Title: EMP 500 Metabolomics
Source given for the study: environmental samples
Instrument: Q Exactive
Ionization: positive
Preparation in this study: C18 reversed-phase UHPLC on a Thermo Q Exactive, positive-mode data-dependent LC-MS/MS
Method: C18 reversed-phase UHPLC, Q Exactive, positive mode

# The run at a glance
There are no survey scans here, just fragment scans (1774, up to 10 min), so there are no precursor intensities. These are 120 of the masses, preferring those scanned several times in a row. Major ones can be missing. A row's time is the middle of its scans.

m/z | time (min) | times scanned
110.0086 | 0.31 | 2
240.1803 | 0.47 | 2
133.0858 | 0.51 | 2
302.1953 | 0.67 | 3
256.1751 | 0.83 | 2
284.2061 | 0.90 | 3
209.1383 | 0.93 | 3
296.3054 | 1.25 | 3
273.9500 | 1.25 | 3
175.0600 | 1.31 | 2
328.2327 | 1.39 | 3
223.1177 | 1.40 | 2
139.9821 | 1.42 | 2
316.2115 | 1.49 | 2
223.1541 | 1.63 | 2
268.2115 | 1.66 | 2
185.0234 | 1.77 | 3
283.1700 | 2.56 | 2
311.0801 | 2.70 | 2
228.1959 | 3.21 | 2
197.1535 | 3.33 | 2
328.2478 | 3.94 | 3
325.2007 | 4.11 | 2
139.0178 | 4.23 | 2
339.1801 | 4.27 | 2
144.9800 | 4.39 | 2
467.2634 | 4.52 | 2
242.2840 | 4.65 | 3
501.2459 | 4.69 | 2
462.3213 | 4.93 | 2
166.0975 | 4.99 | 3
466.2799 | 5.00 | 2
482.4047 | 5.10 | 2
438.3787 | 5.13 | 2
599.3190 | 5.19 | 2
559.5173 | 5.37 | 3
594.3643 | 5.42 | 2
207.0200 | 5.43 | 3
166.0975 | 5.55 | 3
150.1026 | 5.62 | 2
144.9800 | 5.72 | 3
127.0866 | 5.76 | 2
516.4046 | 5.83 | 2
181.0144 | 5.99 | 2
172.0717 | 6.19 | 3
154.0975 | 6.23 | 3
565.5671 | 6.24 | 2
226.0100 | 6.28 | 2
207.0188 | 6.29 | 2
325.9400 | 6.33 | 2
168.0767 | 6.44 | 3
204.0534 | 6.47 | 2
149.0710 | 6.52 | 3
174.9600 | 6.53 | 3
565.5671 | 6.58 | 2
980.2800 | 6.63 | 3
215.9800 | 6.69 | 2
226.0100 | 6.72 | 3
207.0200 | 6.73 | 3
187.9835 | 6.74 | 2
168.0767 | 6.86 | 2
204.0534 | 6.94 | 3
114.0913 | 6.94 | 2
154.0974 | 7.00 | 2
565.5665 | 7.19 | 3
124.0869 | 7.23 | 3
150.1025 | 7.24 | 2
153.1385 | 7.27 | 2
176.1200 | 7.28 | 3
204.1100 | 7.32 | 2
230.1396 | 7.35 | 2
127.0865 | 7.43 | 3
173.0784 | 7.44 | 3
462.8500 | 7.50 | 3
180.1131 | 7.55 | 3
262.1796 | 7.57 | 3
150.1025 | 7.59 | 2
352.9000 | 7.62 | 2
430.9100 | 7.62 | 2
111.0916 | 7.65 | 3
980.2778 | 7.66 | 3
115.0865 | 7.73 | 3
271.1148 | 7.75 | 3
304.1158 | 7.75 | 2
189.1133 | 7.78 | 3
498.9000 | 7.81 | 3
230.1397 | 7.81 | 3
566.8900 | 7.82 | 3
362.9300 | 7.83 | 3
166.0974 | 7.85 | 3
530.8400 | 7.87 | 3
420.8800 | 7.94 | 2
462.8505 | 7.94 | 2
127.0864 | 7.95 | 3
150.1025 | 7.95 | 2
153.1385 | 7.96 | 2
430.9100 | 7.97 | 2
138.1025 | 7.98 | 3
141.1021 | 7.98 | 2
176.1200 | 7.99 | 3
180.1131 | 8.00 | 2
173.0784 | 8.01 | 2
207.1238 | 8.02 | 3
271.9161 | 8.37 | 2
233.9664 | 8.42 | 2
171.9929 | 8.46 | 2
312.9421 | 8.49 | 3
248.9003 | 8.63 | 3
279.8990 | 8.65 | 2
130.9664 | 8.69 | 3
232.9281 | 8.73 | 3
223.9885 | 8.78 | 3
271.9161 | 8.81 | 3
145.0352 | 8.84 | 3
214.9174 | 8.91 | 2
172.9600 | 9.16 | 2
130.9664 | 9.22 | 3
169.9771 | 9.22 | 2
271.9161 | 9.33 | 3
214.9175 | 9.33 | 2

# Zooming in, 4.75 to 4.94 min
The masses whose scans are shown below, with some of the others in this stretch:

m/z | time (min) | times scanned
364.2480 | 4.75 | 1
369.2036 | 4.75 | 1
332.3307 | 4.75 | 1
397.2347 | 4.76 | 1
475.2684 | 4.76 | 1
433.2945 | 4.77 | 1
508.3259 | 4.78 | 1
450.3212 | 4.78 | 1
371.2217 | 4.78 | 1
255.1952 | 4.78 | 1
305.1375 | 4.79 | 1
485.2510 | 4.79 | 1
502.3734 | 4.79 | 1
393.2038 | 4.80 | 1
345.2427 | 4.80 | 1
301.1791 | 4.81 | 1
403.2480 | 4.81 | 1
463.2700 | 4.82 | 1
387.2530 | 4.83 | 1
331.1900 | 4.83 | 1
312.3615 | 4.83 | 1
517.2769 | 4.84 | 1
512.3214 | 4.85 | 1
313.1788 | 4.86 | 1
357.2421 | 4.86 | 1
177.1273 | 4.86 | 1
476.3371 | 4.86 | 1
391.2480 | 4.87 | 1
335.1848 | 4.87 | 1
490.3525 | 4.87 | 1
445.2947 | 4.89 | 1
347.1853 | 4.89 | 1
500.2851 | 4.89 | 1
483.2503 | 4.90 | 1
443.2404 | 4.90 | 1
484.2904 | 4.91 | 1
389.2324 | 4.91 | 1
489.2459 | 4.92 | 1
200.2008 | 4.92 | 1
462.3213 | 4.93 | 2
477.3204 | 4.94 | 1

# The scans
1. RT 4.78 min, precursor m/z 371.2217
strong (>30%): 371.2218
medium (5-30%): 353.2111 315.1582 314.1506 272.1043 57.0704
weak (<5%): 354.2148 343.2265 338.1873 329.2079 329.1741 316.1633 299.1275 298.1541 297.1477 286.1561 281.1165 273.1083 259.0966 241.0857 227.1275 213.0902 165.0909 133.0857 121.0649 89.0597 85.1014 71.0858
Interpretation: Ion formula C23H31O4+; adduct and structure open. Confidence 0.99.
Annotated peaks:
  371.2218: C23H31O4+ precursor
  353.2111: C23H29O3+ (H2O lost)
  343.2265: C22H31O3+ (CO lost)
  338.1873: C22H26O3+•
  329.1741: C20H25O4+ (C3H6 lost)
  315.1582: C19H23O4+ (C4H8 lost)
  314.1506: C19H22O4+•
  299.1275: C18H19O4+ (C5H12 lost)
  297.1477: C19H21O3+ (C4H10O lost)
  272.1043: C16H16O4+•
  259.0966: C15H15O4+
  241.0857: C15H13O3+
  227.1275: C12H19O4+
  213.0902: C14H13O2+
  165.0909: C10H13O2+
  121.0649: C8H9O+
  85.1014: C6H13+
  71.0858: C5H11+
  57.0704: C4H9+

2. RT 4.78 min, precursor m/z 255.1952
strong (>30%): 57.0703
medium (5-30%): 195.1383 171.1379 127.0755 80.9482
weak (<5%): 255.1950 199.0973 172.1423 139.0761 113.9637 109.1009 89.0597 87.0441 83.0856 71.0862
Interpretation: Ion formula C15H27O3+; adduct and structure open. Confidence 0.99.
Annotated peaks:
  255.1950: C15H27O3+ precursor
  195.1383: C12H19O2+ (C3H8O lost)
  171.1379: C10H19O2+ (C5H8O lost)
  127.0755: C7H11O2+
  87.0441: C4H7O2+
  57.0703: C4H9+

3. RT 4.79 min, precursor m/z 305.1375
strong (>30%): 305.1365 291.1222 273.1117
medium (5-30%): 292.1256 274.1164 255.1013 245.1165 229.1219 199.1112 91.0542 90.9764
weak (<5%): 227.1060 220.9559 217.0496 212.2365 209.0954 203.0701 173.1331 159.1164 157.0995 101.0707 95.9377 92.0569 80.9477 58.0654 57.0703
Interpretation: C17H21O5+; most likely C17H20O5 as [M+H]+. No structure assigned. Confidence 0.93.
Annotated peaks:
  305.1365: C17H21O5+ precursor
  291.1222: C16H19O5+ (CH2 lost)
  273.1117: C16H17O4+ (CH4O lost)
  255.1013: C16H15O3+
  245.1165: C15H17O3+ (C2H4O2 lost)
  229.1219: C15H17O2+ (C2H4O3 lost)
  199.1112: C14H15O+
  91.0542: C7H7+
  57.0703: C4H9+
Possible structures for C17H20O5 [M+H]+ (probability):
  16% COC1OC(=O)C=C2C1C=C1OC(=O)C3(C)CCCC2(C)C13
  84% other

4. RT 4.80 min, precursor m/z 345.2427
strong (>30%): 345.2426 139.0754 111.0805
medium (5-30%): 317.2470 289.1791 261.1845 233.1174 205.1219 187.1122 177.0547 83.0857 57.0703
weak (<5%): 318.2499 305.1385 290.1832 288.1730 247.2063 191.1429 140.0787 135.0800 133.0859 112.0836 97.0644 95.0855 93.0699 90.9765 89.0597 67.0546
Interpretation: Ion formula C22H33O3+; adduct and structure open. Confidence 1.00.
Annotated peaks:
  345.2426: C22H33O3+ precursor
  317.2470: C21H33O2+ (CO lost)
  289.1791: C18H25O3+ (C4H8 lost)
  261.1845: C17H25O2+ (C5H8O lost)
  233.1174: C14H17O3+
  205.1219: C13H17O2+
  187.1122: C13H15O+
  177.0547: C10H9O3+
  139.0754: C8H11O2+
  111.0805: C7H11O+
  95.0855: C7H11+
  83.0857: C6H11+
  57.0703: C4H9+

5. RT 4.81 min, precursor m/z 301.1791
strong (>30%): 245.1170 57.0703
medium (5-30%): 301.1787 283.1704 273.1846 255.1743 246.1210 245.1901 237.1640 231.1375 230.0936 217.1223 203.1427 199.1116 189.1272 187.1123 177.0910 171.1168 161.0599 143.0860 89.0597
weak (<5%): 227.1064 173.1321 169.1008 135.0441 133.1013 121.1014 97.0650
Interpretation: Ion formula C19H25O3+; adduct and structure open. Confidence 1.00.
Annotated peaks:
  301.1787: C19H25O3+ precursor
  283.1704: C19H23O2+ (H2O lost)
  273.1846: C18H25O2+ (CO lost)
  255.1743: C18H23O+ (CH2O2 lost)
  245.1901: C17H25O+ (C2O2 lost)
  245.1170: C15H17O3+ (C4H8 lost)
  237.1640: C18H21+ (CH2O2 + H2O lost)
  231.1375: C15H19O2+ (C4H6O lost)
  230.0936: C14H14O3+•
  217.1223: C14H17O2+ (C5H8O lost)
  203.1427: C14H19O+ (C5H6O2 lost)
  199.1116: C14H15O+
  189.1272: C13H17O+
  187.1123: C13H15O+
  177.0910: C11H13O2+
  171.1168: C13H15+
  161.0599: C10H9O2+
  143.0860: C11H11+
  133.1013: C10H13+
  57.0703: C4H9+

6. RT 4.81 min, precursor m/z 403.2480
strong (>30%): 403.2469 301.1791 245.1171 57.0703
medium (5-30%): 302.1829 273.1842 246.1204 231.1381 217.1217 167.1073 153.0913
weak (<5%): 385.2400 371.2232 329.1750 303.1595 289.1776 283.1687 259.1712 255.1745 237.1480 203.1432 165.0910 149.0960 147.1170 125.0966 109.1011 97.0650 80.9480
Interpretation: C24H35O5+; most likely C24H34O5 as [M+H]+. No structure assigned. Confidence 0.83.
Annotated peaks:
  403.2469: C24H35O5+ precursor
  329.1750: C20H25O4+ (C4H10O lost)
  303.1595: C18H23O4+
  301.1791: C19H25O3+
  273.1842: C18H25O2+
  245.1171: C15H17O3+
  237.1480: C14H21O3+
  231.1381: C15H19O2+
  217.1217: C14H17O2+
  167.1073: C10H15O2+
  165.0910: C10H13O2+
  153.0913: C9H13O2+
  57.0703: C4H9+

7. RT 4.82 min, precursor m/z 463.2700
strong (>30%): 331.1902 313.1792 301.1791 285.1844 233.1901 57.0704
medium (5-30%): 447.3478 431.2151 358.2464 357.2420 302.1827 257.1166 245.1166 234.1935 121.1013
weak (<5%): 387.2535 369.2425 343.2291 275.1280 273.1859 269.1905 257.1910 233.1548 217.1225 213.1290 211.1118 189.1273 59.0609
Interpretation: Ion formula probably C26H39O7+. Confidence 0.53.
Annotated peaks:
  357.2420: C23H33O3+
  331.1902: C20H27O4+
  313.1792: C20H25O3+
  301.1791: C19H25O3+
  285.1844: C19H25O2+
  273.1859: C18H25O2+
  269.1905: C19H25O+
  257.1166: C16H17O3+
  245.1166: C15H17O3+
  233.1901: C16H25O+
  121.1013: C9H13+
  57.0704: C4H9+

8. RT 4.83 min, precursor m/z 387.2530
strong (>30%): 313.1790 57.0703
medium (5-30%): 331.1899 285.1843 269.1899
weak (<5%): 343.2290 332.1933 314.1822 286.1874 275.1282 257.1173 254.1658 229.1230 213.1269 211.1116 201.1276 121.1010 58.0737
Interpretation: Ion formula C24H35O4+; adduct and structure open. Confidence 0.96.
Annotated peaks:
  331.1899: C20H27O4+ (C4H8 lost)
  313.1790: C20H25O3+ (C4H10O lost)
  285.1843: C19H25O2+
  269.1899: C19H25O+
  257.1173: C16H17O3+
  121.1010: C9H13+
  57.0703: C4H9+

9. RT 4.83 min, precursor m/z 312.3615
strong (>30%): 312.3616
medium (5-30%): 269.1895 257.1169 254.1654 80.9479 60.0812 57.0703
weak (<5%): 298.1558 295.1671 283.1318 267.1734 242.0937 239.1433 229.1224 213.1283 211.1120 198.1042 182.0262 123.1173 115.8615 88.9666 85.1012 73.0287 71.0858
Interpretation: Small ions: 71.0858 C5H11+, 60.0812 C3H10N+, 57.0703 C4H9+. No formula scored well. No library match.

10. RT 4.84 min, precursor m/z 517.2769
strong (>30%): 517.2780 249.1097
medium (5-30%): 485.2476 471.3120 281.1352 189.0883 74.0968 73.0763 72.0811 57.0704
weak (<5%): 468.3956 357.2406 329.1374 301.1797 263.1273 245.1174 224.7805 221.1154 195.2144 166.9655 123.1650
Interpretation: C27H42NaO8+; most likely C27H42O8 as [M+Na]+. No structure assigned. Another ion of the same compound would help confirm this. Confidence 0.90.
Annotated peaks:
  517.2780: C27H42NaO8+ precursor
  357.2406: C21H34NaO3+
  301.1797: C19H25O3+
  281.1352: C13H22NaO5+
  263.1273: C15H19O4+
  249.1097: C12H18NaO4+
  245.1174: C15H17O3+
  221.1154: C11H18NaO3+
  189.0883: C10H14NaO2+
  57.0704: C4H9+

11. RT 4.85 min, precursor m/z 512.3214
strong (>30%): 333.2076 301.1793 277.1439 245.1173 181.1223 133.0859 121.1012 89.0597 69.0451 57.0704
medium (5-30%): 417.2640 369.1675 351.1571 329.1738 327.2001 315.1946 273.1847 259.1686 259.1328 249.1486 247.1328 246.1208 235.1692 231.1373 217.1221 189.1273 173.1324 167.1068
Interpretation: Comes out with scan 10, and the two masses fit one molecule, C27H42O8, as [M+Na]+ there and [M+NH4]+ here. The ion is then C27H46NO8+.
Annotated peaks:
  417.2640: C25H37O5+
  333.2076: C20H29O4+
  327.2001: C14H31O8+
  277.1439: C16H21O4+
  273.1847: C18H25O2+
  259.1686: C17H23O2+
  259.1328: C16H19O3+
  249.1486: C15H21O3+
  247.1328: C15H19O3+
  245.1173: C15H17O3+
  235.1692: C15H23O2+
  231.1373: C15H19O2+
  217.1221: C14H17O2+
  189.1273: C13H17O+
  181.1223: C11H17O2+
  173.1324: C13H17+
  167.1068: C10H15O2+
  121.1012: C9H13+
  57.0704: C4H9+

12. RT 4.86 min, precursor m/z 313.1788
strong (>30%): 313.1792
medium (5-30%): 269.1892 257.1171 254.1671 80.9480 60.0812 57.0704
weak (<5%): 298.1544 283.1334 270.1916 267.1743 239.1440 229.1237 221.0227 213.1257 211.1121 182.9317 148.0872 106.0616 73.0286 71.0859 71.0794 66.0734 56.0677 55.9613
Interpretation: C20H25O3+; most likely C20H24O3 as [M+H]+. No structure assigned. Confidence 0.84.
Annotated peaks:
  313.1792: C20H25O3+ precursor
  283.1334: C18H19O3+ (C2H6 lost)
  269.1892: C19H25O+ (CO2 lost)
  267.1743: C19H23O+ (CH2O2 lost)
  257.1171: C16H17O3+ (C4H8 lost)
  254.1671: C18H22O+•
  239.1440: C17H19O+ (C3H6O2 lost)
  211.1121: C15H15O+
  73.0286: C3H5O2+
  71.0859: C5H11+
  57.0704: C4H9+

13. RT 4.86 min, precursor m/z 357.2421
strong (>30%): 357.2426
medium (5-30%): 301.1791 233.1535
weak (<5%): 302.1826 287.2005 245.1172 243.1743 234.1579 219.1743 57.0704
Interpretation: Ion formula C23H33O3+; adduct and structure open. Confidence 0.99.
Annotated peaks:
  357.2426: C23H33O3+ precursor
  301.1791: C19H25O3+ (C4H8 lost)
  287.2005: C19H27O2+ (C4H6O lost)
  245.1172: C15H17O3+
  243.1743: C17H23O+
  233.1535: C15H21O2+
  219.1743: C15H23O+
  57.0704: C4H9+

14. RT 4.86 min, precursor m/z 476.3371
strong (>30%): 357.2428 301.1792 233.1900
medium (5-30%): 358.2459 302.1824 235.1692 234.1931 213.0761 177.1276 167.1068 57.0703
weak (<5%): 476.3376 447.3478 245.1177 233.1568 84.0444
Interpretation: C28H46NO5+; most likely C28H42O5 as [M+NH4]+. No structure assigned. This scan alone may not settle the call. Confidence 0.87.
Annotated peaks:
  476.3376: C28H46NO5+ precursor
  357.2428: C23H33O3+
  301.1792: C19H25O3+
  235.1692: C15H23O2+
  233.1900: C16H25O+
  213.0761: C10H13O5+
  177.1276: C12H17O+
  167.1068: C10H15O2+
  57.0703: C4H9+

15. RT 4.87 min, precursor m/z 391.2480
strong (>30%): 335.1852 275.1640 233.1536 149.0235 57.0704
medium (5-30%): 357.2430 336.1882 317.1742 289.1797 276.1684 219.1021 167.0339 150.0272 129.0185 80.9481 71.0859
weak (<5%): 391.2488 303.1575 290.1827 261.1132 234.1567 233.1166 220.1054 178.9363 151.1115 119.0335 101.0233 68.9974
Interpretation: C23H35O5+; most likely C23H34O5 as [M+H]+. No structure assigned. Confidence 0.97.
Annotated peaks:
  391.2488: C23H35O5+ precursor
  335.1852: C19H27O5+ (C4H8 lost)
  317.1742: C19H25O4+ (C4H10O lost)
  289.1797: C18H25O3+
  275.1640: C17H23O3+
  233.1536: C15H21O2+
  219.1021: C13H15O3+
  167.0339: C8H7O4+
  149.0235: C8H5O3+
  129.0185: C5H5O4+
  71.0859: C5H11+
  57.0704: C4H9+

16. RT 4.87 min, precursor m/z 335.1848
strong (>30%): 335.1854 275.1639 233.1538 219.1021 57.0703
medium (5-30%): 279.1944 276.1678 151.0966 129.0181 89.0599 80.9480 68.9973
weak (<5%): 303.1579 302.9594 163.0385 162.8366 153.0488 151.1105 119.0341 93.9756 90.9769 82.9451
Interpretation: C19H27O5+; most likely C19H26O5 as [M+H]+. No structure assigned. Confidence 0.97.
Annotated peaks:
  335.1854: C19H27O5+ precursor
  279.1944: C17H27O3+ (C2O2 lost)
  275.1639: C17H23O3+ (C2H4O2 lost)
  233.1538: C15H21O2+
  219.1021: C13H15O3+
  151.0966: C6H15O4+
  129.0181: C5H5O4+
  68.9973: C3HO2+
  57.0703: C4H9+
Possible structures for C19H26O5 [M+H]+ (probability):
  17% COC(=O)C(=O)CC(=O)c1cc(C(C)(C)C)c(O)c(C(C)(C)C)c1 (in silico)
  83% other

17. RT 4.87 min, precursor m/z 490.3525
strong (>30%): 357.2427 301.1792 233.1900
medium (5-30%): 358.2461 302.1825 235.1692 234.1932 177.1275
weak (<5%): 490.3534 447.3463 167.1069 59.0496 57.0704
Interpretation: C29H48NO5+; most likely C29H44O5 as [M+NH4]+. No structure assigned. Confidence 0.86. Class: Prenol lipids. This scan alone may not settle the call.
Annotated peaks:
  490.3534: C29H48NO5+ precursor
  357.2427: C23H33O3+
  301.1792: C19H25O3+
  235.1692: C15H23O2+
  233.1900: C16H25O+
  177.1275: C12H17O+
  167.1069: C10H15O2+

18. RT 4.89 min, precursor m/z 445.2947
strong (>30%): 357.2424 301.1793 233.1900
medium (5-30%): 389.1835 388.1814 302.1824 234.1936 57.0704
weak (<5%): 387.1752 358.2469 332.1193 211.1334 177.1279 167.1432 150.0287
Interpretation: Ion formula probably C27H41O5+. This scan alone may not settle the call. Confidence 0.84.
Annotated peaks:
  357.2424: C23H33O3+ (C4H8O2 lost)
  301.1793: C19H25O3+
  233.1900: C16H25O+
  57.0704: C4H9+
Possible structures for C27H40O5 [M+H]+ (probability):
  27% CC(C)CC=CC(C)C1CCC2C(=CC(=O)OC3(C)CCC(O)CC3=O)C(=O)CCC21C
  73% other

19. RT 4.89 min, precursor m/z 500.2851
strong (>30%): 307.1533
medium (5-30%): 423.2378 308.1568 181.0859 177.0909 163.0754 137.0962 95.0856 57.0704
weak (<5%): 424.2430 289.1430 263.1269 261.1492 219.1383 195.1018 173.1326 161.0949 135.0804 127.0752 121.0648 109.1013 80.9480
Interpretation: Ion formula probably C25H42NO9+. This scan alone may not settle the call. Confidence 0.76.
Annotated peaks:
  423.2378: C23H35O7+ (C2H7NO2 lost)
  307.1533: C17H23O5+
  181.0859: C10H13O3+
  177.0909: C11H13O2+
  163.0754: C10H11O2+
  137.0962: C9H13O+
  95.0856: C7H11+
  57.0704: C4H9+

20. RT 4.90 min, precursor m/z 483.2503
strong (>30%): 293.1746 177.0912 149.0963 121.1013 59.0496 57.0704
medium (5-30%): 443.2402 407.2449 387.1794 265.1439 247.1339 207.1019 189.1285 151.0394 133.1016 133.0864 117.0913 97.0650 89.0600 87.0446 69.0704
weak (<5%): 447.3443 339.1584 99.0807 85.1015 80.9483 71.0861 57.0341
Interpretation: Ranked ion formulas (unconfirmed): C25H40O7P+ 0.71; C27H35N2O6+ 0.10. If right, neutral C25H39O7P, [M+H]+. Under C25H40O7P+: fragments: 293.1746 C17H25O4+, 265.1439 C15H21O4+, 247.1339 C15H19O3+, 207.1019 C12H15O3+, 189.1285 C13H17O+, 177.0912 C11H13O2+, 151.0394 C8H7O3+, 149.0963 C10H13O+, 133.1016 C10H13+, 121.1013 C9H13+, 117.0913 C6H13O2+, 97.0650 C6H9O+, 87.0446 C4H7O2+, 85.1015 C6H13+, 71.0861 C5H11+, 69.0704 C5H9+, 59.0496 C3H7O+, 57.0704 C4H9+, 57.0341 C3H5O+. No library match.

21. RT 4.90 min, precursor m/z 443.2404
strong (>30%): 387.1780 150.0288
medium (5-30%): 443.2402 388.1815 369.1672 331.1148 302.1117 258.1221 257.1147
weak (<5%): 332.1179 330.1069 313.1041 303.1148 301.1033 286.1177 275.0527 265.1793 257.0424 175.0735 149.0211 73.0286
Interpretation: C24H36NaO6+; most likely C24H36O6 as [M+Na]+. No structure assigned. Confidence 0.89.
Annotated peaks:
  443.2402: C24H36NaO6+ precursor
  387.1780: C20H28NaO6+ (C4H8 lost)
  369.1672: C20H26NaO5+ (C4H10O lost)
  331.1148: C16H20NaO6+
  313.1041: C16H18NaO5+
  302.1117: C15H19NaO5+•
  257.1147: C14H18NaO3+
  149.0211: C6H6NaO3+

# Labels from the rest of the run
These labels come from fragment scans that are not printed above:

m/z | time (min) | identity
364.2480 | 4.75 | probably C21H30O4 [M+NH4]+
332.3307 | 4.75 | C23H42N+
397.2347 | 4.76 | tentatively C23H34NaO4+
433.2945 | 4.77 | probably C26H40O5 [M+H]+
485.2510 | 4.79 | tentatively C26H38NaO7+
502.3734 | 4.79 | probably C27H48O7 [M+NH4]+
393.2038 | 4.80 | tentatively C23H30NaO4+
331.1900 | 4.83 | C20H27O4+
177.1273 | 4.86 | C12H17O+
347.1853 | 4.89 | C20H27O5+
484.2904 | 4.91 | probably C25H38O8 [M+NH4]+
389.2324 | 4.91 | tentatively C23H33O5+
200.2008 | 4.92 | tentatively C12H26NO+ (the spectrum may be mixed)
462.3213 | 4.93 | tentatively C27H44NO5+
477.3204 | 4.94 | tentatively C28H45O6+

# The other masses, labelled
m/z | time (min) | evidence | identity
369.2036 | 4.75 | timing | probably [M+Na]+ of the molecule that gives 364.2480 (C21H30O4)
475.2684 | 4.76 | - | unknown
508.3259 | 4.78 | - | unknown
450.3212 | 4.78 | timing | probably [M+NH4]+ of the molecule that gives 433.2945 (C26H40O5)
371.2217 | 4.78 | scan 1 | C23H31O4+
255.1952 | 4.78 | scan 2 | C15H27O3+
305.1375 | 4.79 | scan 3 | probably C17H20O5 [M+H]+
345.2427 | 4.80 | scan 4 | C22H33O3+
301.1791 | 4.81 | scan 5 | C19H25O3+
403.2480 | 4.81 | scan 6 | probably C24H34O5 [M+H]+
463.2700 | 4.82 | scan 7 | tentatively C26H39O7+
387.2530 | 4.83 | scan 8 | C24H35O4+
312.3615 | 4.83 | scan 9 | unknown
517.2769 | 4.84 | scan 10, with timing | probably [M+Na]+ of the molecule that gives 512.3214 (C27H42O8)
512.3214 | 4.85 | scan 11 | probably C27H42O8 [M+NH4]+
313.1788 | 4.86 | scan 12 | probably C20H24O3 [M+H]+
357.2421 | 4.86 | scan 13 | C23H33O3+
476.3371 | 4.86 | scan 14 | probably C28H42O5 [M+NH4]+
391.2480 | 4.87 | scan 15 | probably C23H34O5 [M+H]+
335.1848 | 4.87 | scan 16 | probably C19H26O5 [M+H]+
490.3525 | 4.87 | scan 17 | probably C29H44O5 [M+NH4]+
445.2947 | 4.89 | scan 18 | tentatively C27H41O5+
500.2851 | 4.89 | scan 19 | tentatively C25H42NO9+
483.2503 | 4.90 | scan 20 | unknown
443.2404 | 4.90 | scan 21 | probably C24H36O6 [M+Na]+
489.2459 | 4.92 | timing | probably [M+Na]+ of the molecule that gives 484.2904 (C25H38O8)

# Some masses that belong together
- At 4.75 min, 2 masses probably come from one molecule, C21H30O4: 364.2480 [M+NH4]+ and 369.2036 [M+Na]+.
- At 4.77 min, 2 masses probably come from one molecule, C26H40O5: 433.2945 [M+H]+ and 450.3212 [M+NH4]+.
- At 4.85 min, 2 masses probably come from one molecule, C27H42O8: 512.3214 [M+NH4]+ and 517.2769 [M+Na]+.
- At 4.91 min, 2 masses probably come from one molecule, C25H38O8: 484.2904 [M+NH4]+ and 489.2459 [M+Na]+.